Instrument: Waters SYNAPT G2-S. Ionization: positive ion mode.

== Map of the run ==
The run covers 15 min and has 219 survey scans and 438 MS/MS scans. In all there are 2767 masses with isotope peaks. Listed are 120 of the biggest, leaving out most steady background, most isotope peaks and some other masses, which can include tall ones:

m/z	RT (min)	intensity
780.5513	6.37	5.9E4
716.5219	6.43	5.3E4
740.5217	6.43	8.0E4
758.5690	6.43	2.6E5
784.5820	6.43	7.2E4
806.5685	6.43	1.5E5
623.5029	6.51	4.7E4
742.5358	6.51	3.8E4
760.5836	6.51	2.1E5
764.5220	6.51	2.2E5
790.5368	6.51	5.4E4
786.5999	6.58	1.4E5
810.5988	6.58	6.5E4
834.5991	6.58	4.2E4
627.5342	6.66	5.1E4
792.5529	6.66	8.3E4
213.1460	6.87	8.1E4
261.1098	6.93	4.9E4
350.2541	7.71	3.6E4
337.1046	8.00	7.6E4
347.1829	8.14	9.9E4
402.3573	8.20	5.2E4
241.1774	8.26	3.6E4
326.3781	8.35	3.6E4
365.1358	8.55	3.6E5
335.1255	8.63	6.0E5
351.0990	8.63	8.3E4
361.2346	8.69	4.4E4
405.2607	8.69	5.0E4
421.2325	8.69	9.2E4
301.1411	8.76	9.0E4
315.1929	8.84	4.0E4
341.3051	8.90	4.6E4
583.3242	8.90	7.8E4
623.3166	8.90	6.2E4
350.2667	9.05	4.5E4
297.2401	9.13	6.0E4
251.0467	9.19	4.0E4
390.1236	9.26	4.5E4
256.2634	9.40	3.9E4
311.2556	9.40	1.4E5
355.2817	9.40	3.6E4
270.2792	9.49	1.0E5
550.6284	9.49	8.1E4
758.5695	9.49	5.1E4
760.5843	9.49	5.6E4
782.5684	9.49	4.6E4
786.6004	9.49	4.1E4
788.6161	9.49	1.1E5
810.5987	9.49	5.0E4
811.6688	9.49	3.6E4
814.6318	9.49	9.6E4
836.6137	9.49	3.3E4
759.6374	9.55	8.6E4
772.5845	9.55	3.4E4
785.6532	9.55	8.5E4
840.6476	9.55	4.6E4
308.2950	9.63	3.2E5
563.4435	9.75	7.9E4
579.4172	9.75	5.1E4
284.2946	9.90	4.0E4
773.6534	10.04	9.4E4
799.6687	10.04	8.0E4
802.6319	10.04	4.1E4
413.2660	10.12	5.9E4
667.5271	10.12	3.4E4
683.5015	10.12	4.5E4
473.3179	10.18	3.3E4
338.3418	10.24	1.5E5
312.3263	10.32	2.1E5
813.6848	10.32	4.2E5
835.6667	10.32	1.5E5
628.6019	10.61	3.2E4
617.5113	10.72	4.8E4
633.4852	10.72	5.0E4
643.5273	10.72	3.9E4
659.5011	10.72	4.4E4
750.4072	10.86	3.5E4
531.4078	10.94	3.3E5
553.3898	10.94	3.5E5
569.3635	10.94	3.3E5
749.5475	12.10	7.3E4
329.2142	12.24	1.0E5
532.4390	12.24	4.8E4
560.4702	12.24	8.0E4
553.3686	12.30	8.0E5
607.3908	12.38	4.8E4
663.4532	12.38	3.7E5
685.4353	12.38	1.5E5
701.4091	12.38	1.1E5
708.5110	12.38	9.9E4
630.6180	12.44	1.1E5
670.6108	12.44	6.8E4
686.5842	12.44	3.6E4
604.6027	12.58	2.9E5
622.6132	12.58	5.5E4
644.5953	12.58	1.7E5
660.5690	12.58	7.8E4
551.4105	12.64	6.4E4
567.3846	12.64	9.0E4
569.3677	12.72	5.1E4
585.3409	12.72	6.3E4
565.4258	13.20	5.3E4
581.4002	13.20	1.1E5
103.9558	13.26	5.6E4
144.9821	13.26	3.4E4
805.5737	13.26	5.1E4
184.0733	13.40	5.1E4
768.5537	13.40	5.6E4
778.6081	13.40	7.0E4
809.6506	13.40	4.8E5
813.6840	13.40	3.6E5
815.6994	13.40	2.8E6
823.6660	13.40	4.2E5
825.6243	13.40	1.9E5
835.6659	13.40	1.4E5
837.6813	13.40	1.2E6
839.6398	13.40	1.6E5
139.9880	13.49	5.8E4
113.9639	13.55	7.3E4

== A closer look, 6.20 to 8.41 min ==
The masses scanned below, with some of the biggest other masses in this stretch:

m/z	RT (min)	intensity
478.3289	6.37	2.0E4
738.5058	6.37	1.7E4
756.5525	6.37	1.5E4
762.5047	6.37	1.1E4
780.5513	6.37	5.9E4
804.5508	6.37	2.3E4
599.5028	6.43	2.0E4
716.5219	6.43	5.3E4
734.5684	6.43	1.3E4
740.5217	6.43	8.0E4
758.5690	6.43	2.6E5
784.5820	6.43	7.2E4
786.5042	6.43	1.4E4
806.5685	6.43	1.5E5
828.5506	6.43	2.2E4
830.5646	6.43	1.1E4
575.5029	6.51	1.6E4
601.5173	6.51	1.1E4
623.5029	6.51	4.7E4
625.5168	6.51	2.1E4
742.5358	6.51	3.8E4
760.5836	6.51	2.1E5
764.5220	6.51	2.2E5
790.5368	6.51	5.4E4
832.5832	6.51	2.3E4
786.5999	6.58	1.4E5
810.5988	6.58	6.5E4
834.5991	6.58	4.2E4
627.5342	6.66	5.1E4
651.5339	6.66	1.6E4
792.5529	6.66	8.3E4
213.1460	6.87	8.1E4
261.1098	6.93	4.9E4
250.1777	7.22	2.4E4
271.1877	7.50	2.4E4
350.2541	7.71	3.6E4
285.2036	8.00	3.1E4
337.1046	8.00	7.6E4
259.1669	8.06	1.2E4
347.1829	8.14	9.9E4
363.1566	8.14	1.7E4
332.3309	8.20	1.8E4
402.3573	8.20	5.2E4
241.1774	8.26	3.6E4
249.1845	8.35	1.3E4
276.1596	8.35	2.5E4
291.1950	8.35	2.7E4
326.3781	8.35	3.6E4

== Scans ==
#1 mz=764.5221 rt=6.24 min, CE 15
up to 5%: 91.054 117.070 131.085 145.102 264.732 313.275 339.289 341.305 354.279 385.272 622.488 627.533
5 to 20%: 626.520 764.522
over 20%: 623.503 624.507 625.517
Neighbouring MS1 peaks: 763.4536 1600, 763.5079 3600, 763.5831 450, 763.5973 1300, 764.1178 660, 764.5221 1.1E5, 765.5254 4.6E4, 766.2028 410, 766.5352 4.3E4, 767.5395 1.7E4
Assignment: Fragments are those of a phosphatidylethanolamine. Mass fits PE 38:6, C43H74NO8P, as [M+H]+.
Fragment ions: 339.289 = C21H39O3+; 623.503 = C41H67O4+; 627.533 = C41H71O4+; 764.522 = C43H75NO8P+ precursor

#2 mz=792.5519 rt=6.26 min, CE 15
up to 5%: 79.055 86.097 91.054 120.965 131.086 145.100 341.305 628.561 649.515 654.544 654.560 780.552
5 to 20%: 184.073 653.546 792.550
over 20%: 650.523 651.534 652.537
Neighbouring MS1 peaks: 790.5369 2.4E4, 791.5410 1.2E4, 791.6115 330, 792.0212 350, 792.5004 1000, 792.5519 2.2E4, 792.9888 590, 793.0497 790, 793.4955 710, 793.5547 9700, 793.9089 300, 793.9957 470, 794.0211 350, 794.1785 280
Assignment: Composition C45H79NO8P+; not identified further.

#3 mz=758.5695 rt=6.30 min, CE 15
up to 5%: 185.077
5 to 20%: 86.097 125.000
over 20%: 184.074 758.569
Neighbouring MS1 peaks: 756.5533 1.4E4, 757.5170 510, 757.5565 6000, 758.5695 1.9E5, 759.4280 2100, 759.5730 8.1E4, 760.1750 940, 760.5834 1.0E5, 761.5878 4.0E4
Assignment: [M+H]+ of PC 34:2, C42H80NO8P. Estimated probability 0.99.
Fragment ions: 86.097 = C5H12N+; 125.000 = C2H6O4P+; 184.074 = C5H15NO4P+; 758.569 = C42H81NO8P+ precursor

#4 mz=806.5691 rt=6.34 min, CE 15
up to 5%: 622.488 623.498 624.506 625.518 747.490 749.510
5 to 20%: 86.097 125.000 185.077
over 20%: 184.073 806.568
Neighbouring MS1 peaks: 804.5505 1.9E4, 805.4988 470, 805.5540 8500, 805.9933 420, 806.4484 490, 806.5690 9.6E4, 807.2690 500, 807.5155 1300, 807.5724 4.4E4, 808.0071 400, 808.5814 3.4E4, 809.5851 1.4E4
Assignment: Fragments are those of a phosphatidylcholine. Mass fits PC 38:6, C46H80NO8P, as [M+H]+.
Fragment ions: 86.097 = C5H12N+; 125.000 = C2H6O4P+; 184.073 = C5H15NO4P+; 806.568 = C46H81NO8P+ precursor

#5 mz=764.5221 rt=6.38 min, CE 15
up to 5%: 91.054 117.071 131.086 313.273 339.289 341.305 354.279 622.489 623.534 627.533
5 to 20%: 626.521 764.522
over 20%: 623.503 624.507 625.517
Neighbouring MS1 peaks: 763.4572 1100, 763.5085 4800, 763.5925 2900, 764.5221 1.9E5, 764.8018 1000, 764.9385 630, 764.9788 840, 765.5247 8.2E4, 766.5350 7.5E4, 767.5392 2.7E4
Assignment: [M+H]+ of PE 38:6, C43H74NO8P (rule-based lipid annotation).
Fragment ions: 339.289 = C21H39O3+; 623.503 = C41H67O4+; 764.522 = C43H75NO8P+ precursor

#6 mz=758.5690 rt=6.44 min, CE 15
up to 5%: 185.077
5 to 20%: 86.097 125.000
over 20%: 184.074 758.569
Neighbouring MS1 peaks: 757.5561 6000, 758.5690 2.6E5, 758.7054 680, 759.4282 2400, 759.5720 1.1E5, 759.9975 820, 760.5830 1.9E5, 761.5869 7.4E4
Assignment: [M+H]+ of PC 34:2, C42H80NO8P. Estimated probability 0.99.
Fragment ions: 86.097 = C5H12N+; 125.000 = C2H6O4P+; 184.074 = C5H15NO4P+; 758.569 = C42H81NO8P+ precursor

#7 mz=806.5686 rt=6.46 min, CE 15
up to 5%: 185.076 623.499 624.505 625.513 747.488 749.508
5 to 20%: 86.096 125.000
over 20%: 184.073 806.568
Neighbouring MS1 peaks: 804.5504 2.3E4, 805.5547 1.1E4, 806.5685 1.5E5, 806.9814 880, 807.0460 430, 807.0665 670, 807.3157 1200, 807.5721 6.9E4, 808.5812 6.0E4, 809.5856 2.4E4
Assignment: Fragments are those of a phosphatidylcholine. Mass fits PC 38:6, C46H80NO8P, as [M+H]+.
Fragment ions: 86.096 = C5H12N+; 125.000 = C2H6O4P+; 184.073 = C5H15NO4P+; 806.568 = C46H81NO8P+ precursor

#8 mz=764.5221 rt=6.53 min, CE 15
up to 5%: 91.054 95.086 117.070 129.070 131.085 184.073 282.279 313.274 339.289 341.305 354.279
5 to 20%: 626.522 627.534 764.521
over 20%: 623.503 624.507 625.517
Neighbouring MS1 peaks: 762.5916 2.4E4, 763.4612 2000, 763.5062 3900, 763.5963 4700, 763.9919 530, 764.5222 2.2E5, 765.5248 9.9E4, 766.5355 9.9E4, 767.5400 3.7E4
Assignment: PE 38:6, C43H74NO8P, [M+H]+; phosphatidylethanolamine by its class-specific fragments. Only the total of carbons and double bonds is known.
Fragment ions: 339.289 = C21H39O3+; 623.503 = C41H67O4+; 627.534 = C41H71O4+; 764.521 = C43H75NO8P+ precursor

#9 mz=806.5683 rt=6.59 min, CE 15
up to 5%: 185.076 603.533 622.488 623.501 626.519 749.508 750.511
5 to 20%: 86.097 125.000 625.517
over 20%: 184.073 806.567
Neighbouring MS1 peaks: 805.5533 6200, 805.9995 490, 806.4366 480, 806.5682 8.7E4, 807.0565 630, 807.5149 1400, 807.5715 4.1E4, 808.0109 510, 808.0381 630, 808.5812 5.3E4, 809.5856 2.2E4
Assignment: Level 3: PC 38:6 | C46H80NO8P | [M+H]+.
Fragment ions: 86.097 = C5H12N+; 125.000 = C2H6O4P+; 184.073 = C5H15NO4P+; 749.508 = C43H74O8P+ loss of C3H7N; 806.567 = C46H81NO8P+ precursor

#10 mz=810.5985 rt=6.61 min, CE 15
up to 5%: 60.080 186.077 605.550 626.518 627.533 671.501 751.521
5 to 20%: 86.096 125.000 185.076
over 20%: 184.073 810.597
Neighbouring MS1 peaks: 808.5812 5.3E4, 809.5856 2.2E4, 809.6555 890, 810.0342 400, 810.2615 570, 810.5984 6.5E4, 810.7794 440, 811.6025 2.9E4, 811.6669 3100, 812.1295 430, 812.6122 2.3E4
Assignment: C46H85NO8P+; most likely C46H84NO8P as [M+H]+. No structure assigned. Estimated probability 0.93.
Fragment ions: 86.096 = C5H12N+; 125.000 = C2H6O4P+; 184.073 = C5H15NO4P+; 810.597 = C46H85NO8P+ precursor

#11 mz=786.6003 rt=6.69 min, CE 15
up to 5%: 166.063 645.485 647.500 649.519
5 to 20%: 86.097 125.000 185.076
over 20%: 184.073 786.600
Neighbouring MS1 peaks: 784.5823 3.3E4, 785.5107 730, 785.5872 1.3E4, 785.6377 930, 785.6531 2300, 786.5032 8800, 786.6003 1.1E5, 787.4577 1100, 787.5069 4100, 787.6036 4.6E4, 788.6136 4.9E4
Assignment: PC 36:2, C44H84NO8P, [M+H]+; phosphatidylcholine by its class-specific fragments.
Fragment ions: 86.097 = C5H12N+; 125.000 = C2H6O4P+; 184.073 = C5H15NO4P+; 786.600 = C44H85NO8P+ precursor

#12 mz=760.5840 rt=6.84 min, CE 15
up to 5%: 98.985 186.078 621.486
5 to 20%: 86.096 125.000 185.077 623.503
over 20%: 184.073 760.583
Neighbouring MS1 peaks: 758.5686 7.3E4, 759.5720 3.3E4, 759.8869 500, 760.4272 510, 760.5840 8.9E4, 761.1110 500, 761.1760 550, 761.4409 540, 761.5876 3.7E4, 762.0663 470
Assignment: Level 3: PC 34:1 | C42H82NO8P | [M+H]+.
Fragment ions: 86.096 = C5H12N+; 125.000 = C2H6O4P+; 184.073 = C5H15NO4P+; 760.583 = C42H83NO8P+ precursor

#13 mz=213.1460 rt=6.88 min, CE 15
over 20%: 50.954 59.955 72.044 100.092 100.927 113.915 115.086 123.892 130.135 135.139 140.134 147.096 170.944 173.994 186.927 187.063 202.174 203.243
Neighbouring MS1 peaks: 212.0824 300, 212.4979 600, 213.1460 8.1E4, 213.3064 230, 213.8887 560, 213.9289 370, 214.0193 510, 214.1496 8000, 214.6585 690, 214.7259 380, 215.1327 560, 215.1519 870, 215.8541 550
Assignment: No formula scored well. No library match.

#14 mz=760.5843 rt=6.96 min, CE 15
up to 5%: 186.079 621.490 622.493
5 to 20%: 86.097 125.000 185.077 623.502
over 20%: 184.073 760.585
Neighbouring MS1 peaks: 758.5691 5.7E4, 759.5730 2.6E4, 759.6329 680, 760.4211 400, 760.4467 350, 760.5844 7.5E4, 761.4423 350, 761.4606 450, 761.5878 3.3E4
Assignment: Fragments are those of a phosphatidylcholine. Mass fits PC 34:1, C42H82NO8P, as [M+H]+.
Fragment ions: 86.097 = C5H12N+; 125.000 = C2H6O4P+; 184.073 = C5H15NO4P+; 760.585 = C42H83NO8P+ precursor

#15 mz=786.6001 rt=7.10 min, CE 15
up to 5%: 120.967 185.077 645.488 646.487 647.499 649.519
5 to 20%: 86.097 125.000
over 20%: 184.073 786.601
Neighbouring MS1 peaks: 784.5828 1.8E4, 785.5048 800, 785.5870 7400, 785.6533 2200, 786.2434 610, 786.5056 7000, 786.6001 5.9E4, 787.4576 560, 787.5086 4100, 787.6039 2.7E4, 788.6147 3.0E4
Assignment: phosphatidylcholine; PC 36:2; C44H84NO8P; [M+H]+.
Fragment ions: 86.097 = C5H12N+; 125.000 = C2H6O4P+; 184.073 = C5H15NO4P+; 786.601 = C44H85NO8P+ precursor

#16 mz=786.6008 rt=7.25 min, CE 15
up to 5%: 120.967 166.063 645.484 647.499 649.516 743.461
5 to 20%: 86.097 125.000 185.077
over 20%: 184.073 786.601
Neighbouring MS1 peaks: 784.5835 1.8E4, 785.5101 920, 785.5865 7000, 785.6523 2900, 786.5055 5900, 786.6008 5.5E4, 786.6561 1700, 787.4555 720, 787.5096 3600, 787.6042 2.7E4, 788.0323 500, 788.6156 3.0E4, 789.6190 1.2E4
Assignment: Lipid: PC 36:2 (C44H84NO8P, [M+H]+).
Fragment ions: 86.097 = C5H12N+; 125.000 = C2H6O4P+; 184.073 = C5H15NO4P+; 786.601 = C44H85NO8P+ precursor

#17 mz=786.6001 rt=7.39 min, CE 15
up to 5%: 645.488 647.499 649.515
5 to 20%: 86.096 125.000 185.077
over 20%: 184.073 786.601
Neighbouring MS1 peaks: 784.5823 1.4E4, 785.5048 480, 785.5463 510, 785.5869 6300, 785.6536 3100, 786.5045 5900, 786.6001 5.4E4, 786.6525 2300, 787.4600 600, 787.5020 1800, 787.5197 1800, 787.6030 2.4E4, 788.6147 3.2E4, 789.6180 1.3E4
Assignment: Level 3: PC 36:2 | C44H84NO8P | [M+H]+. Only the total of carbons and double bonds is known.
Fragment ions: 86.096 = C5H12N+; 125.000 = C2H6O4P+; 184.073 = C5H15NO4P+; 786.601 = C44H85NO8P+ precursor

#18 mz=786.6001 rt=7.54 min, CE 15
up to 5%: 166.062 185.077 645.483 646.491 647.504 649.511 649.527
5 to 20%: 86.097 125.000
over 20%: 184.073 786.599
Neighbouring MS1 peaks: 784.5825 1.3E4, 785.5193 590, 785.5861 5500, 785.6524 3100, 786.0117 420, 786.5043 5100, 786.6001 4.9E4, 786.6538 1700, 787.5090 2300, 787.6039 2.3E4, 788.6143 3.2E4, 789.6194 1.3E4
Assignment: [M+H]+ of PC 36:2, C44H84NO8P (rule-based lipid annotation).
Fragment ions: 86.097 = C5H12N+; 125.000 = C2H6O4P+; 184.073 = C5H15NO4P+; 786.599 = C44H85NO8P+ precursor

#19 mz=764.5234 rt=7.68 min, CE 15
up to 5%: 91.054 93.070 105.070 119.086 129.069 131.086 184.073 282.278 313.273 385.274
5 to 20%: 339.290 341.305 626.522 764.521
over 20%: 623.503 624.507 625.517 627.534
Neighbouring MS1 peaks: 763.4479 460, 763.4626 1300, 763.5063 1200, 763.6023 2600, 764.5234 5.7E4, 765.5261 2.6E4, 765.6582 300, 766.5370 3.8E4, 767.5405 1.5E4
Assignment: [M+H]+ of PE 38:6, C43H74NO8P (rule-based lipid annotation).
Fragment ions: 313.273 = C19H37O3+; 339.290 = C21H39O3+; 341.305 = C21H41O3+; 623.503 = C41H67O4+; 624.507 = C37H71NO4P+; 625.517 = C41H69O4+; 627.534 = C41H71O4+; 764.521 = C43H75NO8P+ precursor

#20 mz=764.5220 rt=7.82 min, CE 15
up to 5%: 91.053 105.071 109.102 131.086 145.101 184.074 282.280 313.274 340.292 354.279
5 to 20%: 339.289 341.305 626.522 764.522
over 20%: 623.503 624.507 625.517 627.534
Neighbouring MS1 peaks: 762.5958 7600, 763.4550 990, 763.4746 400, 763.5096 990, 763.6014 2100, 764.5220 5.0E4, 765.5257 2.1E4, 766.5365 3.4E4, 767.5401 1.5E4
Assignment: [M+H]+ of PE 38:6, C43H74NO8P (rule-based lipid annotation).
Fragment ions: 339.289 = C21H39O3+; 341.305 = C21H41O3+; 623.503 = C41H67O4+; 627.534 = C41H71O4+; 764.522 = C43H75NO8P+ precursor

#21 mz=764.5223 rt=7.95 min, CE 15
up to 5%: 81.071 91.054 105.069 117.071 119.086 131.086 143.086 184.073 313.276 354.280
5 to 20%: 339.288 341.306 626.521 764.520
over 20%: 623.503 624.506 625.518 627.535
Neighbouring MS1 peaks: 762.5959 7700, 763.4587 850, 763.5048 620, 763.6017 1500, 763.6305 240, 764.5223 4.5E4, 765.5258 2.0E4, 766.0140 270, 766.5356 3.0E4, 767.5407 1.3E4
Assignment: Level 3: PE 38:6 | C43H74NO8P | [M+H]+.
Fragment ions: 339.288 = C21H39O3+; 341.306 = C21H41O3+; 623.503 = C41H67O4+; 624.506 = C37H71NO4P+; 625.518 = C41H69O4+; 627.535 = C41H71O4+; 764.520 = C43H75NO8P+ precursor

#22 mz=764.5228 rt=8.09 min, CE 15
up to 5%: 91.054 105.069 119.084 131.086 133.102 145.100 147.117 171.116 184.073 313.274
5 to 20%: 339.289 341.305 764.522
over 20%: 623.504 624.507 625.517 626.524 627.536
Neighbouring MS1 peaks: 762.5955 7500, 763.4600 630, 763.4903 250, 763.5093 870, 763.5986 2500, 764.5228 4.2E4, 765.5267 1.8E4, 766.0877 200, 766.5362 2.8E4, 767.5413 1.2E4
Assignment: Lipid: PE 38:6 (C43H74NO8P, [M+H]+). Only the total of carbons and double bonds is known.
Fragment ions: 313.274 = C19H37O3+; 339.289 = C21H39O3+; 341.305 = C21H41O3+; 623.504 = C41H67O4+; 627.536 = C41H71O4+; 764.522 = C43H75NO8P+ precursor

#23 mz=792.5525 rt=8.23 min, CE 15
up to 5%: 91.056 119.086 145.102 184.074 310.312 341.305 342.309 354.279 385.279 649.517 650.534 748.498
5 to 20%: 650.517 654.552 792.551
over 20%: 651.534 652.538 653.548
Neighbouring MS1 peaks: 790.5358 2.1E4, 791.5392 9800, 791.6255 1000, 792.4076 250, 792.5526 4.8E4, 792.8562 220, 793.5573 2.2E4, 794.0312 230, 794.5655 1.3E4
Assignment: Lipid: PE 40:6 (C45H78NO8P, [M+H]+).
Fragment ions: 341.305 = C21H41O3+; 651.534 = C43H71O4+; 652.538 = C39H75NO4P+; 792.551 = C45H79NO8P+ precursor

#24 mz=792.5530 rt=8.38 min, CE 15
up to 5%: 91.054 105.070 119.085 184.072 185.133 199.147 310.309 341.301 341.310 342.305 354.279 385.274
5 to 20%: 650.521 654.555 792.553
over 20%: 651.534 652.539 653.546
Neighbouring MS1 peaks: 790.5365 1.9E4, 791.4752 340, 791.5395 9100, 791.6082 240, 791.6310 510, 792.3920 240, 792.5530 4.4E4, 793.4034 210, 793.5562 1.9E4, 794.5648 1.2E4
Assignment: PE 40:6, C45H78NO8P, [M+H]+; phosphatidylethanolamine by its class-specific fragments. Sum composition; the individual chains are not resolved.
Fragment ions: 651.534 = C43H71O4+; 792.553 = C45H79NO8P+ precursor

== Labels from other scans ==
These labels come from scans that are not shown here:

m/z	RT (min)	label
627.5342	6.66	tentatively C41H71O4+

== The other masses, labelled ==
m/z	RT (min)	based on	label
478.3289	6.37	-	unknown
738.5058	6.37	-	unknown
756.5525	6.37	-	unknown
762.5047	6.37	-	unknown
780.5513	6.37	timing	probably [M+Na]+ of the molecule that gives 758.5690 (PC 34:2)
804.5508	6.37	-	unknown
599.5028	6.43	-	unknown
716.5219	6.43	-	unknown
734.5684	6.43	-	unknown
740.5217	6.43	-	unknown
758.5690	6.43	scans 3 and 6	PC 34:2, C42H80NO8P [M+H]+
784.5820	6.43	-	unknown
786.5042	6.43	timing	probably [M+Na]+ of the molecule that gives 764.5220 (PE 38:6)
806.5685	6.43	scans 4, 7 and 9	PC 38:6, C46H80NO8P [M+H]+
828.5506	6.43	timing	probably [M+Na]+ of the molecule that gives 806.5685 (PC 38:6)
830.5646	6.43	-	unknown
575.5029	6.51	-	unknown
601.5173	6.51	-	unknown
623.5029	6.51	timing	probably an in-source fragment of the molecule that gives 764.5220 (PE 38:6)
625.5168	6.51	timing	probably an in-source fragment of the molecule that gives 764.5220 (PE 38:6)
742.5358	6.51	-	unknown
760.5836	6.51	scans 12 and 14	PC 34:1, C42H82NO8P [M+H]+
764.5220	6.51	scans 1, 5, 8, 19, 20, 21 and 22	PE 38:6, C43H74NO8P [M+H]+
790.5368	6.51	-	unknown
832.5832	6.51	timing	probably [M+Na]+ of the molecule that gives 810.5988 (C46H84NO8P)
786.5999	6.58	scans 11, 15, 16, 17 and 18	PC 36:2, C44H84NO8P [M+H]+
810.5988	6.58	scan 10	probably C46H84NO8P [M+H]+
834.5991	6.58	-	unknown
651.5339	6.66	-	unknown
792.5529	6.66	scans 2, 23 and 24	PE 40:6, C45H78NO8P [M+H]+
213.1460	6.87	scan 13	unknown
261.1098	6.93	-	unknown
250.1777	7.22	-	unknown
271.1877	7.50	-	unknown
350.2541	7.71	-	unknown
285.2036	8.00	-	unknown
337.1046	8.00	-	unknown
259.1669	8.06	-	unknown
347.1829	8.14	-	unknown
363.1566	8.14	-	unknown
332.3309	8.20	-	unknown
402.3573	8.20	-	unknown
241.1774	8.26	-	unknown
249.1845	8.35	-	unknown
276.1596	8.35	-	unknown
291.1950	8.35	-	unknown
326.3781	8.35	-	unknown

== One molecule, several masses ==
- At 6.43 min, 2 masses probably come from one molecule, PC 34:2 (C42H80NO8P): 758.5690 [M+H]+ and 780.5513 [M+Na]+.
- At 6.43 min, 2 masses probably come from one molecule, PC 38:6 (C46H80NO8P): 806.5685 [M+H]+ and 828.5506 [M+Na]+.
- At 6.51 min, 4 masses probably come from one molecule, PE 38:6 (C43H74NO8P): 764.5220 [M+H]+, 786.5042 [M+Na]+, 623.5029 fragment and 625.5168 fragment.
- At 6.58 min, 2 masses probably come from one molecule, C46H84NO8P: 810.5988 [M+H]+ and 832.5832 [M+Na]+.